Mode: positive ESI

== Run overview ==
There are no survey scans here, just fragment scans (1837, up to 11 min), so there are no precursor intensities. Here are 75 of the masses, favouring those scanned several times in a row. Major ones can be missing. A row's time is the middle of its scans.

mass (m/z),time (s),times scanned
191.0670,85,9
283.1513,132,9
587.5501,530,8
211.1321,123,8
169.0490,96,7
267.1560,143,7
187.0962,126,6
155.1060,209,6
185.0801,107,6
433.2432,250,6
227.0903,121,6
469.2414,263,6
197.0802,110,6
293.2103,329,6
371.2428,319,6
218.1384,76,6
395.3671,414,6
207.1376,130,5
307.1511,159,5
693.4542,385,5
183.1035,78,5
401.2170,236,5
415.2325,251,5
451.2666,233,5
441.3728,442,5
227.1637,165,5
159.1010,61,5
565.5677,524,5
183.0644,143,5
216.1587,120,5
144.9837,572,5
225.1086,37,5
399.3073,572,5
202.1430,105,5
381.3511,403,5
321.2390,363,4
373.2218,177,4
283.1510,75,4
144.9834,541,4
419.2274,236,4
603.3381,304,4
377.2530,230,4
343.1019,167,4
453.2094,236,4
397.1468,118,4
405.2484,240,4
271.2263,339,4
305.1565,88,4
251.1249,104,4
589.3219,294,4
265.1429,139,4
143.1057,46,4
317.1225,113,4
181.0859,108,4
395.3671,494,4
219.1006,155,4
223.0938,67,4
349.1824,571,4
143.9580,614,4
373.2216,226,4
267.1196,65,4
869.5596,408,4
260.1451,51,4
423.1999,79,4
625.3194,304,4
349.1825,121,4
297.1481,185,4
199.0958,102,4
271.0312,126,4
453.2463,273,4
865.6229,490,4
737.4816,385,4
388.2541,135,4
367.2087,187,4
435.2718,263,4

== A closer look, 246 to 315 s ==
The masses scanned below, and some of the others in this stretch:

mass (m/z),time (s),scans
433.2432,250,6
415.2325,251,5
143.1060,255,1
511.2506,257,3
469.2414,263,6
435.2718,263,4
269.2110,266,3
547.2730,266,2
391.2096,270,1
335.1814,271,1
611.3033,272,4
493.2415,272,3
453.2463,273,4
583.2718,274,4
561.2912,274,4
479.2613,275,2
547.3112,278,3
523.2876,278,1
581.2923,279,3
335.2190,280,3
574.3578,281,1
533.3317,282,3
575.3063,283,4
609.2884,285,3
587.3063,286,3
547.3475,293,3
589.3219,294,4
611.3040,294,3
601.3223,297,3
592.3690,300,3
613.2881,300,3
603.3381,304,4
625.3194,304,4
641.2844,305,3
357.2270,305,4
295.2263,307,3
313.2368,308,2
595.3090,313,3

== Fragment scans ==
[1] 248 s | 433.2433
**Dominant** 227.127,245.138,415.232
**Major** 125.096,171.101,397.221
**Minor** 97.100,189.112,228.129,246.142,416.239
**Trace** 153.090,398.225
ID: Best ion formula, uncertain: C21H37O9+.
Assigned peaks: 125.096 C8H13O+; 171.101 C9H15O3+; 189.112 C9H17O4+; 227.127 C12H19O4+; 245.138 C12H21O5+ loss of C9H16O4; 397.221 C21H33O7+ loss of 2 H2O; 415.232 C21H35O8+ loss of H2O; 416.239 C21H36O8+•

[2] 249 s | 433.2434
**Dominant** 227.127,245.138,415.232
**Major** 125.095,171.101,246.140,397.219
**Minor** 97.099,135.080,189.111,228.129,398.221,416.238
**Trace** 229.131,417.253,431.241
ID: Best ion formula, uncertain: C21H37O9+.
Assigned peaks: 125.095 C8H13O+; 135.080 C9H11O+; 171.101 C9H15O3+; 189.111 C9H17O4+; 227.127 C12H19O4+; 245.138 C12H21O5+ loss of C9H16O4; 415.232 C21H35O8+ loss of H2O

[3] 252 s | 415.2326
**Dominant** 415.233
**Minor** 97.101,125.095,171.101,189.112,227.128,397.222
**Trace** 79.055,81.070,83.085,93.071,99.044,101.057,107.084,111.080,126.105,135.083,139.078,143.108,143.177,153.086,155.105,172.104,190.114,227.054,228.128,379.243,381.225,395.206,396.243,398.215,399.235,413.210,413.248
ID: The ion is C21H35O8+. (p = 0.96).
Assigned peaks: 79.055 C6H7+; 81.070 C6H9+; 83.085 C6H11+; 93.071 C7H9+; 97.101 C7H13+; 99.044 C5H7O2+; 107.084 C8H11+; 111.080 C7H11O+; 125.095 C8H13O+; 155.105 C9H15O2+; 171.101 C9H15O3+; 189.112 C9H17O4+; 227.054 C10H11O6+ loss of C11H24O2; 227.128 C12H19O4+ loss of C9H16O4; 397.222 C21H33O7+ loss of H2O; 415.233 C21H35O8+ (precursor)

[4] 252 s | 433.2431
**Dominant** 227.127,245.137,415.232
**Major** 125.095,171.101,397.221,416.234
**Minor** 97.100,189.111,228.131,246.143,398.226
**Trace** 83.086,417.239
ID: Best ion formula, uncertain: C21H37O9+.
Assigned peaks: 97.100 C7H13+; 125.095 C8H13O+; 171.101 C9H15O3+; 189.111 C9H17O4+; 227.127 C12H19O4+; 245.137 C12H21O5+ loss of C9H16O4; 397.221 C21H33O7+ loss of 2 H2O; 415.232 C21H35O8+ loss of H2O

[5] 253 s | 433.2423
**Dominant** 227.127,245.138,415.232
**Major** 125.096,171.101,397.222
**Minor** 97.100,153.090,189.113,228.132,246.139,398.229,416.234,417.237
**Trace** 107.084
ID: Best ion formula, uncertain: C21H37O9+.
Assigned peaks: 97.100 C7H13+; 125.096 C8H13O+; 153.090 C9H13O2+; 171.101 C9H15O3+; 189.113 C9H17O4+; 227.127 C12H19O4+; 245.138 C12H21O5+ loss of C9H16O4; 397.222 C21H33O7+ loss of 2 H2O; 415.232 C21H35O8+ loss of H2O

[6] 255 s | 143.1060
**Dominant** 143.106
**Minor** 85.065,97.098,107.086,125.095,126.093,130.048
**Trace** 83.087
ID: Ion C8H15O2+, likely [M+H]+ of C8H14O2; structure open. (p = 0.92). Class: Lactones.
Assigned peaks: 85.065 C5H9O+ loss of C3H6O; 107.086 C8H11+ loss of 2 H2O; 125.095 C8H13O+ loss of H2O; 143.106 C8H15O2+ (precursor)
Chance of each structure for C8H14O2 [M+H]+: CCCC1CCCC(=O)O1 (0.20); gamma-Octanolactone, CCCCC1CCC(=O)O1 (0.12); other (0.68)

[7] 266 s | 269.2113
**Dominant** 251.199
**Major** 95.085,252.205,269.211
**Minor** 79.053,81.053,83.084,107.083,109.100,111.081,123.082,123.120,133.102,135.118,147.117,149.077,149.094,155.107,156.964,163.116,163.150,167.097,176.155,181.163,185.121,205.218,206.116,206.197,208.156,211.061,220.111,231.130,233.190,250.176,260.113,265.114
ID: The ion is C16H29O3+. (p = 0.97).
Assigned peaks: 83.084 C6H11+ loss of C10H18O3; 95.085 C7H11+ loss of C9H18O3; 109.100 C8H13+ loss of C8H16O3; 147.117 C11H15+; 233.190 C16H25O+ loss of 2 H2O; 251.199 C16H27O2+ loss of H2O; 269.211 C16H29O3+ (precursor)
Chance of each structure for C16H28O3 [M+H]+: NP45, CC1(C)CCCC2(C)C1CCC(C)(O)C2CC(=O)O (0.21); other (0.79)

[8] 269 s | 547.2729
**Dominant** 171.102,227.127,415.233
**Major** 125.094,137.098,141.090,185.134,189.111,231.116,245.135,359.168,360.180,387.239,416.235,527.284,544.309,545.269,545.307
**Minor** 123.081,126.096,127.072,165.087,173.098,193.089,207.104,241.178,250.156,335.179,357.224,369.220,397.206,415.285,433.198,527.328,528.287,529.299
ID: Best ion formula, uncertain: C24H44NaO12+. (p = 0.59).
Assigned peaks: 123.081 C8H11O+; 125.094 C6H14NaO+; 141.090 C8H13O2+; 171.102 C9H15O3+; 189.111 C9H17O4+; 227.127 C12H19O4+; 231.116 C18H15+; 241.178 C12H26NaO3+; 245.135 C10H22NaO5+; 250.156 C15H22O3+•; 357.224 C17H34NaO6+ loss of C7H10O6; 359.168 C15H28NaO8+ loss of C9H16O4; 397.206 C17H33O10+ loss of C7H11NaO2; 415.233 C21H35O8+

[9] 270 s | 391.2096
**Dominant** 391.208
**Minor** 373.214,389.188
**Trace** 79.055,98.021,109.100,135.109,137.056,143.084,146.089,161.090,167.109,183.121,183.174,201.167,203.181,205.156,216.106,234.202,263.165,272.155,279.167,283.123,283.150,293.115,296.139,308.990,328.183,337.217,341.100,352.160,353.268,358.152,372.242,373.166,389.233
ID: Best ion formula, uncertain: C20H32NaO6+.

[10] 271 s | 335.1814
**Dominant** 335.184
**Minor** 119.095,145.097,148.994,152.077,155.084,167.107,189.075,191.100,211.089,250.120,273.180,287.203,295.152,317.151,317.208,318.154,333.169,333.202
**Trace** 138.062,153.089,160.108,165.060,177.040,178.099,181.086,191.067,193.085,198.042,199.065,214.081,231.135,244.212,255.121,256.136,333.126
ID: Precursor loses NH3 to 318.154. Low-mass fragments fit 160.108 C6H14N3O2+, 145.097 C6H13N2O2+.

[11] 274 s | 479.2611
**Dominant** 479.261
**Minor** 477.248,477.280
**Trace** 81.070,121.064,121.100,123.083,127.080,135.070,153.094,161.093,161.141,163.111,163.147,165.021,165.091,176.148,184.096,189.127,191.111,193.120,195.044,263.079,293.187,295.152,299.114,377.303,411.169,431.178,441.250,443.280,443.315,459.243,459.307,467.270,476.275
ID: Best ion formula, uncertain: C24H40NaO8+.

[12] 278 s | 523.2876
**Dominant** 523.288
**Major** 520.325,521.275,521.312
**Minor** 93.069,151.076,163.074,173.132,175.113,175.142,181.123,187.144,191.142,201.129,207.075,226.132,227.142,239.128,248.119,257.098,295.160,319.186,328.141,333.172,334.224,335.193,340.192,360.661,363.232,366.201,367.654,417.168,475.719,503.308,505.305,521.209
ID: Low-mass fragments fit 173.132 C13H17+, 151.076 C9H11O2+, 93.069 C7H9+.

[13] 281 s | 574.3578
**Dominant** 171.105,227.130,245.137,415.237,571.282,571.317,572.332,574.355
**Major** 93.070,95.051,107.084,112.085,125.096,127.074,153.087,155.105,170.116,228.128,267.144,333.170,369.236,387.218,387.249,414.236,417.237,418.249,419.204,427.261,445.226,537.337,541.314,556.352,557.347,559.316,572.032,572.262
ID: Best ion formula, uncertain: C29H52NO10+. Another ion of the same compound would help confirm this.

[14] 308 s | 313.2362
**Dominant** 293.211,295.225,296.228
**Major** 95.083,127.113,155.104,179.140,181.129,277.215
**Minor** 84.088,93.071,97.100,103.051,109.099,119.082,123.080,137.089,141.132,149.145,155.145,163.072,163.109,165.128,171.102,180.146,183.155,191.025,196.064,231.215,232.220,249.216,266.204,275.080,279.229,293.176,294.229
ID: The ion is C18H33O4+. A better scan would help confirm this.

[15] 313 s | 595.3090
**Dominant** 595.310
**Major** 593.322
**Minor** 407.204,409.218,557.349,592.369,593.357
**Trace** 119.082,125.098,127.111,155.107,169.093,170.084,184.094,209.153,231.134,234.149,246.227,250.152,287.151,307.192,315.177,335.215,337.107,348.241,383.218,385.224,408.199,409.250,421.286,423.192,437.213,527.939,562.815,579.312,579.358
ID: Best ion formula, uncertain: C30H44N4NaO7+. Another ion of the same compound would help confirm this. (p = 0.69).
Assigned peaks: 127.111 C8H15O+; 155.107 C9H15O2+; 170.084 C11H10N2+•; 184.094 C7H15NNaO3+; 209.153 C13H21O2+; 234.149 C14H20NO2+; 250.152 C11H21N3NaO2+; 287.151 C18H20N2Na+; 307.192 C19H23N4+; 337.107 C20H17O5+; 348.241 C21H31N3Na+; 408.199 C19H31NNaO7+ loss of C11H13N3; 421.286 C27H37N2O2+ loss of C3H7N2NaO5; 595.310 C30H44N4NaO7+ (precursor)

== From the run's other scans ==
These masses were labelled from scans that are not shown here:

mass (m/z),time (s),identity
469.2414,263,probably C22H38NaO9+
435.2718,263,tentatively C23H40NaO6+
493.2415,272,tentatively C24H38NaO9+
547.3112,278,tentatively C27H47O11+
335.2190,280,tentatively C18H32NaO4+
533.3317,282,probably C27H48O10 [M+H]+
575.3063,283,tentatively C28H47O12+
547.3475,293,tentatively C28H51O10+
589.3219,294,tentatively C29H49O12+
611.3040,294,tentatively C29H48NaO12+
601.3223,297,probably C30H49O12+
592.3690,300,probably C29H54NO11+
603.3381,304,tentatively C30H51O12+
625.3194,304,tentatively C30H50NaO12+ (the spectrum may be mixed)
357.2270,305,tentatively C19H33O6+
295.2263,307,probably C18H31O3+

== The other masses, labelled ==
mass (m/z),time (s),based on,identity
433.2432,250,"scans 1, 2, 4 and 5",tentatively C21H37O9+
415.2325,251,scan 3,C21H35O8+
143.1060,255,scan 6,probably C8H14O2 [M+H]+
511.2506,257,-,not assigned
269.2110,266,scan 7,C16H29O3+
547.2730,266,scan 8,tentatively C24H44NaO12+
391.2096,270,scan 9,"tentatively C20H32NaO6+, in a PEG-type series, so probably a contaminant"
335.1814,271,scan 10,not assigned
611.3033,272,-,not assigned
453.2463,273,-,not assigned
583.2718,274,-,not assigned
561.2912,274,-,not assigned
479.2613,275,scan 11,"tentatively C24H40NaO8+, in a PEG-type series, so probably a contaminant"
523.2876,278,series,"likely an ethoxylated polymer, one of a series with steps of C2H4O"
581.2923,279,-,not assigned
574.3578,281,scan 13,tentatively C29H52NO10+
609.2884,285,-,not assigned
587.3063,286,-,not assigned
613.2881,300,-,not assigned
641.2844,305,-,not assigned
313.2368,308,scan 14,probably C18H33O4+
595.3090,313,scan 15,tentatively C30H44N4NaO7+